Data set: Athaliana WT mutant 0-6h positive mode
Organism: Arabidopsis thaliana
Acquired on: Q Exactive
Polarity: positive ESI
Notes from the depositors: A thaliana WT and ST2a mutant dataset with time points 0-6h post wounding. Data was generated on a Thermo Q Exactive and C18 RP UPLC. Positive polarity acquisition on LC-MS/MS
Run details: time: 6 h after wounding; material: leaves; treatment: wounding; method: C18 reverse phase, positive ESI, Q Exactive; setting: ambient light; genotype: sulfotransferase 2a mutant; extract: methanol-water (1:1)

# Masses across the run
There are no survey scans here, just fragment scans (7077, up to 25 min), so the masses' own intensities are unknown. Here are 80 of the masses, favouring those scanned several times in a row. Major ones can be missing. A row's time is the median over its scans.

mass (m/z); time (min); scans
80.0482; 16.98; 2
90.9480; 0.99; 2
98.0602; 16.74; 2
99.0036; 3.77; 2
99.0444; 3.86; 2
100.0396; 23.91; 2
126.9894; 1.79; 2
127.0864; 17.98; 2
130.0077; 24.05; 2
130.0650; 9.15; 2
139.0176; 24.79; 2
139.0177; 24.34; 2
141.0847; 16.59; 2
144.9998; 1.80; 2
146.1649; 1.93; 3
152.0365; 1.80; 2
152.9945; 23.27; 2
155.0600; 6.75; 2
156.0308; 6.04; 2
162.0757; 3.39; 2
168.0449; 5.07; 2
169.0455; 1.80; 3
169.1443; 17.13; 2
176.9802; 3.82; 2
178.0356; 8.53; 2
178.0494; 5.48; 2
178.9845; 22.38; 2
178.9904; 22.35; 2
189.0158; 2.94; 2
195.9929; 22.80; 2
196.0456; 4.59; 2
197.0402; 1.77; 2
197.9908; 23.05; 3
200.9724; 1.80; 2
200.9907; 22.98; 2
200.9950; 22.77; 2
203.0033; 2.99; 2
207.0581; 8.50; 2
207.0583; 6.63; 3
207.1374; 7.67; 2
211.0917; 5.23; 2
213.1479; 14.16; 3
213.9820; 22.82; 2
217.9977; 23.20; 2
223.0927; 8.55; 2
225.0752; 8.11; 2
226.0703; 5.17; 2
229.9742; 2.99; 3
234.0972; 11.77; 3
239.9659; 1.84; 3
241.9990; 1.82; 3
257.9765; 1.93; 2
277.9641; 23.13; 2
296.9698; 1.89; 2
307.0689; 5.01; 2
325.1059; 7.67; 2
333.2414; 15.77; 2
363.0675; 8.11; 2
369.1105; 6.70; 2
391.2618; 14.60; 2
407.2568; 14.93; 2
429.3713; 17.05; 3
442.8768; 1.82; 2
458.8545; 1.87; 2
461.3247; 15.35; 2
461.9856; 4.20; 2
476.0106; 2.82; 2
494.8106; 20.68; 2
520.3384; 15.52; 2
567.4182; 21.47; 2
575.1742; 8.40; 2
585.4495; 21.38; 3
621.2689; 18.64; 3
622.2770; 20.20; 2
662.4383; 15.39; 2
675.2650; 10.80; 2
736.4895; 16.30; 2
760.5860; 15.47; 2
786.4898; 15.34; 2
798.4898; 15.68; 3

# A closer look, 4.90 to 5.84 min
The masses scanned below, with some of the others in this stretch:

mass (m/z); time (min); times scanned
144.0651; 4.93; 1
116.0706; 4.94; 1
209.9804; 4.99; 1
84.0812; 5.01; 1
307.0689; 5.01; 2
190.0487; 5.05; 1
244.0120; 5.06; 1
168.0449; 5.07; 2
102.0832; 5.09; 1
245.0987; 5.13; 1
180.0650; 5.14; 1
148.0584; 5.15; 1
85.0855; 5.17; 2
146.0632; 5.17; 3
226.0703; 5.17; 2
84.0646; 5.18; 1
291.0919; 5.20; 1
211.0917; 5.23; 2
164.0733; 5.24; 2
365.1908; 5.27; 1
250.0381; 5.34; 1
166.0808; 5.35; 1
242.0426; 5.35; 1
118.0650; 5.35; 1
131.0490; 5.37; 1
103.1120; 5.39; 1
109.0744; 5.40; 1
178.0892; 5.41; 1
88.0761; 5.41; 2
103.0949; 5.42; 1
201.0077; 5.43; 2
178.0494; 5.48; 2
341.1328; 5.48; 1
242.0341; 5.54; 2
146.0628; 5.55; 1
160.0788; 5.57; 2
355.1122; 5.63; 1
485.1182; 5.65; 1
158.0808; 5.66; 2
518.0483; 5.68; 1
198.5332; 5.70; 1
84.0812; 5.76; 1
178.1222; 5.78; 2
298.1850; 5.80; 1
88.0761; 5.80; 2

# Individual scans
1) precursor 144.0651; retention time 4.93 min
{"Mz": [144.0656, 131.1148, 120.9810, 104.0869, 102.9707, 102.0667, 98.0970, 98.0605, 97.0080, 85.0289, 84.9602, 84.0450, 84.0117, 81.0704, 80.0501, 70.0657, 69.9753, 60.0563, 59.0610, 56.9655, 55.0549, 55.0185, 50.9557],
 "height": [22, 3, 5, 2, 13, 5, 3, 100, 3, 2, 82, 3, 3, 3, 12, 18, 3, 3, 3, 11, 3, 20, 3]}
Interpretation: Ion formula C6H10NO3+; adduct and structure open. (p = 0.97). Class: Carboxylic acids and derivatives.
Assigned peaks: 144.0656: C6H10NO3+ precursor; 98.0605: C5H8NO+ (CH2O2 lost); 80.0501: C5H6N+ (CH2O2 + H2O lost); 70.0657: C4H8N+ (C2H2O3 lost); 55.0185: C3H3O+ (C3H7NO2 lost)

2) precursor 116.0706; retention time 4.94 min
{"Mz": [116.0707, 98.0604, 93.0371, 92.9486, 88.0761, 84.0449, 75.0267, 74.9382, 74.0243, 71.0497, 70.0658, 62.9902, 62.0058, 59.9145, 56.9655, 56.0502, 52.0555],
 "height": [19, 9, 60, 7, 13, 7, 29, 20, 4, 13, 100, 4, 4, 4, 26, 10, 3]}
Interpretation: C5H10NO2+; most likely C5H9NO2 as [M+H]+. No structure assigned.

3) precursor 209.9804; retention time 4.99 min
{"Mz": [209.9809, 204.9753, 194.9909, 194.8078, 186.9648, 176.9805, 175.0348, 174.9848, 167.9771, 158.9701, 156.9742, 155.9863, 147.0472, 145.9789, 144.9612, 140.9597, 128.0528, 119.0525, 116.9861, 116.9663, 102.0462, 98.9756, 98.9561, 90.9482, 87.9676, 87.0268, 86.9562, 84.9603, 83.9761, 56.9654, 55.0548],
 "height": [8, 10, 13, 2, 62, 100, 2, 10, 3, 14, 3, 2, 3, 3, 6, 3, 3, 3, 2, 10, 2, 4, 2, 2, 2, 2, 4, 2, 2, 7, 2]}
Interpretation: Reads as inorganic or metal-containing ion. (p = 0.80)

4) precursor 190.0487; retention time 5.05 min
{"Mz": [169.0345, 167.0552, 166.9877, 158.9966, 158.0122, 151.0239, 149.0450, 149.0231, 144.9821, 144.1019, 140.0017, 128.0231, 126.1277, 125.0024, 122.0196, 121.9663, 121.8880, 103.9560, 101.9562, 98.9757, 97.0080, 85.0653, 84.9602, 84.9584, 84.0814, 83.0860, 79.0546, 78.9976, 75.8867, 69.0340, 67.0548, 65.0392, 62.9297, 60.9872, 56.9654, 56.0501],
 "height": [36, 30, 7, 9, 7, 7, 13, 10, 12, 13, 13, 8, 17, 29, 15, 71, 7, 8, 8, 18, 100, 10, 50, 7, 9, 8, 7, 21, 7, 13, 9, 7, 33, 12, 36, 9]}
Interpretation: Ion formula probably C10H8NO3+. The call may need more than this one scan. Some main peaks are unassigned, so the spectrum may be mixed.

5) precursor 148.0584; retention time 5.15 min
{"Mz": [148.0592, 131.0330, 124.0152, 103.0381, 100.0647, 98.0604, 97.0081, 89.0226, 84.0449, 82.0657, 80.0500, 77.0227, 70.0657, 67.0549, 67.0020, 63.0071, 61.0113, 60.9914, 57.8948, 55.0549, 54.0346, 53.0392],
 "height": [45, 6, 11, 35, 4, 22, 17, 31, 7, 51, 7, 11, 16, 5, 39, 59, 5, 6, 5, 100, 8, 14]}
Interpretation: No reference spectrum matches. Formula: undetermined. Mass differences fit CH3NO to 103.0381.

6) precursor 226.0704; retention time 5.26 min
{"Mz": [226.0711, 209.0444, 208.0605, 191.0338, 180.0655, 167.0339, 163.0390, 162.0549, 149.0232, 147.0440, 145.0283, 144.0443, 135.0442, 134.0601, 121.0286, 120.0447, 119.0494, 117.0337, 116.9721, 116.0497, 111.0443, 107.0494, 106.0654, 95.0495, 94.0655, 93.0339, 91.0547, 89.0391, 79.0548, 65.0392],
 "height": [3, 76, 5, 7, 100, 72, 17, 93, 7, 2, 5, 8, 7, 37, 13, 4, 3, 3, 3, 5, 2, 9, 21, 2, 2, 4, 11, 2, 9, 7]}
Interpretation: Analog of dopa (NC(Cc1ccc(O)c(O)c1)C(=O)O); mass difference +27.9949, +CO. So [M+H]+ of C10H11NO5. The link is tentative.
Assigned peaks: 226.0711: C10H12NO5+ precursor; 209.0444: C10H9O5+ (NH3 lost); 191.0338: C10H7O4+ (H2O + NH3 lost); 180.0655: C9H10NO3+ (CH2O2 lost); 167.0339: C8H7O4+ (C2H5NO lost); 163.0390: C9H7O3+ (CH5NO2 lost); 162.0549: C9H8NO2+ (CH2O2 + H2O lost); 147.0440: C9H7O2+ (CH5NO3 lost); 145.0283: C9H5O2+; 135.0442: C8H7O2+ (C2H5NO3 lost); 134.0601: C8H8NO+ (C2H4O4 lost); 121.0286: C7H5O2+ (C3H7NO3 lost); 119.0494: C8H7O+ (C2H5NO4 lost); 117.0337: C8H5O+ (C2H7NO4 lost); 111.0443: C6H7O2+ (C4H5NO3 lost); 107.0494: C7H7O+ (C3H5NO4 lost); 106.0654: C7H8N+ (C3H4O5 lost); 95.0495: C6H7O+ (C4H5NO4 lost); 93.0339: C6H5O+ (C4H7NO4 lost); 91.0547: C7H7+ (C3H5NO5 lost); 89.0391: C7H5+ (C3H7NO5 lost); 79.0548: C6H7+ (C4H5NO5 lost); 65.0392: C5H5+ (C5H7NO5 lost)

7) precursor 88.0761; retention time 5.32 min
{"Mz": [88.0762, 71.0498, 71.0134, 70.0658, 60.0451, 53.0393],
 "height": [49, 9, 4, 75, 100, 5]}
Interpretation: C4H10NO+; most likely C4H9NO as [M+H]+. No structure assigned. (p = 0.91).
Assigned peaks: 88.0762: C4H10NO+ precursor; 71.0498: C4H7O+ (NH3 lost); 70.0658: C4H8N+ (H2O lost); 60.0451: C2H6NO+ (C2H4 lost); 53.0393: C4H5+ (H2O + NH3 lost)
Structure candidates for C4H9NO [M+H]+, most likely first: N-ethylacetamide, CCNC(C)=O: 41%; 3-methylazetidin-2-ol, CC1CNC1O: 6%; 1-methylazetidin-2-ol, CN1CCC1O: 6%; 2-methylazetidin-2-ol, CC1(O)CCN1: 4%; none of these: 43%

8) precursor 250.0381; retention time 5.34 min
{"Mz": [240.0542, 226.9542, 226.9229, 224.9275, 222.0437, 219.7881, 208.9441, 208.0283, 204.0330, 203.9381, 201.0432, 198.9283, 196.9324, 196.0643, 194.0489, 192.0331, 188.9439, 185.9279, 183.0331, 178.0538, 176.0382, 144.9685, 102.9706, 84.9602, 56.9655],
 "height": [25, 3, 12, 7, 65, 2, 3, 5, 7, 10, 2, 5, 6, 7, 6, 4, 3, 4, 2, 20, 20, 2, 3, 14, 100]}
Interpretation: Reads as calcium adduct ion (CaC10H12NO4+). (p = 0.94)

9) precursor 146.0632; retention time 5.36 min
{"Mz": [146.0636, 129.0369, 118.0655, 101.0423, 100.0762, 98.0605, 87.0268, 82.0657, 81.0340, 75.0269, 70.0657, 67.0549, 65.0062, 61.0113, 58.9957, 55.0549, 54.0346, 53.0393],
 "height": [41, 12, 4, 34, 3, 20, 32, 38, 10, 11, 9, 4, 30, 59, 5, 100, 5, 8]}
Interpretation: Ion formula C6H12NOS+; adduct and structure open. (p = 1.00). Class: Sulfoxides.
Assigned peaks: 146.0636: C6H12NOS+ precursor; 129.0369: C6H9OS+ (NH3 lost); 101.0423: C5H9S+ (CH3NO lost); 98.0605: C5H8NO+ (CH4S lost); 87.0268: C4H7S+ (C2H5NO lost); 82.0657: C5H8N+ (CH4OS lost); 81.0340: C5H5O+; 75.0269: C3H7S+ (C3H5NO lost); 70.0657: C4H8N+ (C2H4OS lost); 67.0549: C5H7+ (CH5NOS lost); 65.0062: CH5OS+ (C5H7N lost); 61.0113: C2H5S+ (C4H7NO lost); 58.9957: C2H3S+ (C4H9NO lost); 55.0549: C4H7+ (C2H5NOS lost); 54.0346: C3H4N+ (C3H8OS lost); 53.0393: C4H5+ (C2H7NOS lost)

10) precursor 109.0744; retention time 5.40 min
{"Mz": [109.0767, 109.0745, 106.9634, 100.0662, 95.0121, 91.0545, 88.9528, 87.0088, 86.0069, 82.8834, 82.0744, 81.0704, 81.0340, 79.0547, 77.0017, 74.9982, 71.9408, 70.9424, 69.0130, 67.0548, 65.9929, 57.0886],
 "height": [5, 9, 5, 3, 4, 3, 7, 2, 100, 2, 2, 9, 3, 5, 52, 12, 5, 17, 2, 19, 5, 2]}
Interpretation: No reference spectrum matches. Formula: undetermined.

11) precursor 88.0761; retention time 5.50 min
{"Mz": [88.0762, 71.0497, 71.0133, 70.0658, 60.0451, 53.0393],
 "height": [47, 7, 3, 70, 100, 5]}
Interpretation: C4H10NO+; most likely C4H9NO as [M+H]+. No structure assigned. (p = 0.91).
Assigned peaks: 88.0762: C4H10NO+ precursor; 71.0497: C4H7O+ (NH3 lost); 70.0658: C4H8N+ (H2O lost); 60.0451: C2H6NO+ (C2H4 lost); 53.0393: C4H5+ (H2O + NH3 lost)
Structure candidates for C4H9NO [M+H]+, most likely first: N-ethylacetamide, CCNC(C)=O: 41%; 3-methylazetidin-2-ol, CC1CNC1O: 6%; 1-methylazetidin-2-ol, CN1CCC1O: 6%; 2-methylazetidin-2-ol, CC1(O)CCN1: 4%; none of these: 43%

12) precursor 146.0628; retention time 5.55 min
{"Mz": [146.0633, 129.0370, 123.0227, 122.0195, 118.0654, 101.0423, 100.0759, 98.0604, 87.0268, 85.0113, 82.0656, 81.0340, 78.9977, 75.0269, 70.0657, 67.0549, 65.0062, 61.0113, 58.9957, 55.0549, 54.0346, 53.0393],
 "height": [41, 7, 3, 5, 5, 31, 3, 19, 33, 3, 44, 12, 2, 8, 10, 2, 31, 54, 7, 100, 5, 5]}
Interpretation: Ion formula C6H12NOS+; adduct and structure open. (p = 1.00). Class: Sulfoxides.
Assigned peaks: 146.0633: C6H12NOS+ precursor; 129.0370: C6H9OS+ (NH3 lost); 101.0423: C5H9S+ (CH3NO lost); 98.0604: C5H8NO+ (CH4S lost); 87.0268: C4H7S+ (C2H5NO lost); 82.0656: C5H8N+ (CH4OS lost); 81.0340: C5H5O+; 75.0269: C3H7S+ (C3H5NO lost); 70.0657: C4H8N+ (C2H4OS lost); 65.0062: CH5OS+ (C5H7N lost); 61.0113: C2H5S+ (C4H7NO lost); 58.9957: C2H3S+ (C4H9NO lost); 55.0549: C4H7+ (C2H5NOS lost); 54.0346: C3H4N+ (C3H8OS lost); 53.0393: C4H5+ (C2H7NOS lost)

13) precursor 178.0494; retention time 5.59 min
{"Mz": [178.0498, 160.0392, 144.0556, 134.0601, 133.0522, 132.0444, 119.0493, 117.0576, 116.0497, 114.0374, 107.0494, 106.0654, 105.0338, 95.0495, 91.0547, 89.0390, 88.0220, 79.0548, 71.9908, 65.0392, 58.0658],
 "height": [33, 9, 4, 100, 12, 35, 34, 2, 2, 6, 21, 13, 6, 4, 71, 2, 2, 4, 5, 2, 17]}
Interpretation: C9H8NO3+; most likely C9H7NO3 as [M+H]+. No structure assigned. (p = 0.82).
Assigned peaks: 178.0498: C9H8NO3+ precursor; 160.0392: C9H6NO2+ (H2O lost); 134.0601: C8H8NO+ (CO2 lost); 133.0522: C8H7NO+•; 132.0444: C8H6NO+ (CH2O2 lost); 119.0493: C8H7O+ (CHNO2 lost); 107.0494: C7H7O+ (C2HNO2 lost); 106.0654: C7H8N+ (C2O3 lost); 105.0338: C7H5O+ (C2H3NO2 lost); 91.0547: C7H7+ (C2HNO3 lost); 79.0548: C6H7+ (C3HNO3 lost)

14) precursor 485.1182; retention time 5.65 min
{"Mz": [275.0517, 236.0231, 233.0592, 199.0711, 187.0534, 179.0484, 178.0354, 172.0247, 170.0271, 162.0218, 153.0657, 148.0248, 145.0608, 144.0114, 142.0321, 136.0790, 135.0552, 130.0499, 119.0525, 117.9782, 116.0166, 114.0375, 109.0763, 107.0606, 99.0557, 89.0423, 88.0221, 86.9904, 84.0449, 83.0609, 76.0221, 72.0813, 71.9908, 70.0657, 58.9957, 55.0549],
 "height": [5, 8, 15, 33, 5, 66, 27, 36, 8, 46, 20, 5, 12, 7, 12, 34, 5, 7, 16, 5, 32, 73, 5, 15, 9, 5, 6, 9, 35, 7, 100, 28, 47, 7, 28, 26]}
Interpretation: C16H29N4O7S3+; most likely C16H28N4O7S3 as [M+H]+. No structure assigned. (p = 0.95).
Assigned peaks: 275.0517: C10H15N2O3S2+; 236.0231: C7H10NO6S+; 233.0592: C8H13N2O4S+; 199.0711: C8H11N2O4+; 187.0534: C7H11N2O2S+; 170.0271: C7H8NO2S+; 162.0218: C5H8NO3S+; 153.0657: C7H9N2O2+; 145.0608: C5H9N2O3+; 144.0114: C5H6NO2S+; 142.0321: C6H8NOS+; 136.0790: C5H14NOS+; 135.0552: C7H7N2O+; 130.0499: C5H8NO3+; 119.0525: C5H11OS+; 116.0166: C4H6NOS+; 114.0375: C5H8NS+; 109.0763: C6H9N2+; 107.0606: C6H7N2+; 99.0557: C4H7N2O+; 89.0423: C4H9S+; 88.0221: C3H6NS+; 86.9904: C3H3OS+; 84.0449: C4H6NO+; 83.0609: C4H7N2+; 76.0221: C2H6NS+; 72.0813: C4H10N+; 71.9908: C2H2NS+; 70.0657: C4H8N+; 58.9957: C2H3S+; 55.0549: C4H7+
Structure candidates for C16H28N4O7S3 [M+H]+, most likely first: Sulforaphane-glutathione, C[S+]([O-])CCCCN=C(S)SCC(NC(=O)CCC(N)C(=O)O)C(=O)NCC(=O)O: 58%; none of these: 42%

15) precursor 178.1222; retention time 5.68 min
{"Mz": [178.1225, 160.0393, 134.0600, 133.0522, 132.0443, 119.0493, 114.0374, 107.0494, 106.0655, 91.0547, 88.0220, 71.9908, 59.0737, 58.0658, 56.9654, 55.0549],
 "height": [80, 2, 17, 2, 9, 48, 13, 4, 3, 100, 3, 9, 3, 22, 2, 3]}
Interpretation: Ion formula C11H16NO+; adduct and structure open. (p = 1.00).
Assigned peaks: 178.1225: C11H16NO+ precursor; 134.0600: C8H8NO+ (C3H8 lost); 119.0493: C8H7O+ (C3H9N lost); 107.0494: C7H7O+ (C4H9N lost); 91.0547: C7H7+ (C4H9NO lost); 58.0658: C3H8N+ (C8H8O lost)
Structure candidates for C11H16NO [M]+, most likely first: trimethyl-(2-oxo-1-phenylethyl)azanium, C[N+](C)(C)C(C=O)c1ccccc1: 9%; (4-formylphenyl)methyl-trimethylazanium, C[N+](C)(C)Cc1ccc(C=O)cc1: 9%; trimethyl(phenacyl)azanium, C[N+](C)(C)CC(=O)c1ccccc1: 7%; none of these: 75%

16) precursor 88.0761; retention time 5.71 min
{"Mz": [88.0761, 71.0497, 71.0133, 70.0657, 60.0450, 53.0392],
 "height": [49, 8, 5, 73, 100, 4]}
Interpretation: C4H10NO+; most likely C4H9NO as [M+H]+. No structure assigned. (p = 0.91).
Assigned peaks: 88.0761: C4H10NO+ precursor; 71.0497: C4H7O+ (NH3 lost); 70.0657: C4H8N+ (H2O lost); 60.0450: C2H6NO+ (C2H4 lost); 53.0392: C4H5+ (H2O + NH3 lost)
Structure candidates for C4H9NO [M+H]+, most likely first: N-ethylacetamide, CCNC(C)=O: 41%; 3-methylazetidin-2-ol, CC1CNC1O: 6%; 1-methylazetidin-2-ol, CN1CCC1O: 6%; 2-methylazetidin-2-ol, CC1(O)CCN1: 4%; none of these: 43%

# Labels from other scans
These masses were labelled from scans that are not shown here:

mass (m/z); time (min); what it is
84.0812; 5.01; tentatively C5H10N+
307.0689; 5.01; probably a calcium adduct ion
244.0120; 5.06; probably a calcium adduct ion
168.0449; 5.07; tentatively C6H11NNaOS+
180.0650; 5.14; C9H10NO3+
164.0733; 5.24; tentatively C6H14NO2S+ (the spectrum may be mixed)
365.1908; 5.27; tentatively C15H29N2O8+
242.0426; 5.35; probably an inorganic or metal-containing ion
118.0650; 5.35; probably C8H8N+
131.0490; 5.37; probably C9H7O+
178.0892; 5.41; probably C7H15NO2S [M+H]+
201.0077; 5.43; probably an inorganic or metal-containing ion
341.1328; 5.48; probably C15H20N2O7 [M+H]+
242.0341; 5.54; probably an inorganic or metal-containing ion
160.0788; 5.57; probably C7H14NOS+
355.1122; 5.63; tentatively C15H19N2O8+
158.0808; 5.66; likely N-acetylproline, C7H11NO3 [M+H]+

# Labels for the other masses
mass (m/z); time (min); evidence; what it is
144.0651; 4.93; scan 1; C6H10NO3+
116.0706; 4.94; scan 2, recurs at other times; probably C5H9NO2 [M+H]+ (perhaps background, or a peak's tail)
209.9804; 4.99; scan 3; probably an inorganic or metal-containing ion
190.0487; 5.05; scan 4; tentatively C10H8NO3+ (the spectrum may be mixed)
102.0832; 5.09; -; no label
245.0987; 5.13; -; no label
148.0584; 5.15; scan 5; no label
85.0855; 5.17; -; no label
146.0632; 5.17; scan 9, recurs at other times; C6H12NOS+ (perhaps background, or a peak's tail)
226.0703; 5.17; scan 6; probably C10H11NO5 [M+H]+
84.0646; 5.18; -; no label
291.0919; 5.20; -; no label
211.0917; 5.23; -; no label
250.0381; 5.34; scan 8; probably a calcium adduct ion
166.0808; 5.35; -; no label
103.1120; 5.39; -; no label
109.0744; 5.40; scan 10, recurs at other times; no label (perhaps background, or a peak's tail)
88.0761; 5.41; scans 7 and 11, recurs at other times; probably C4H9NO [M+H]+ (perhaps background, or a peak's tail)
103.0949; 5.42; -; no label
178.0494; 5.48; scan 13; probably C9H7NO3 [M+H]+
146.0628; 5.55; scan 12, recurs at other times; C6H12NOS+ (perhaps background, or a peak's tail)
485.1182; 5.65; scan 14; probably C16H28N4O7S3 [M+H]+
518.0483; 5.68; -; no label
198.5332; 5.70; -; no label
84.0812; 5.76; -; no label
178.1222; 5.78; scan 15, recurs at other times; C11H16NO+ (perhaps background, or a peak's tail)
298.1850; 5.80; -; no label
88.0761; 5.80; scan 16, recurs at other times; probably C4H9NO [M+H]+ (perhaps background, or a peak's tail)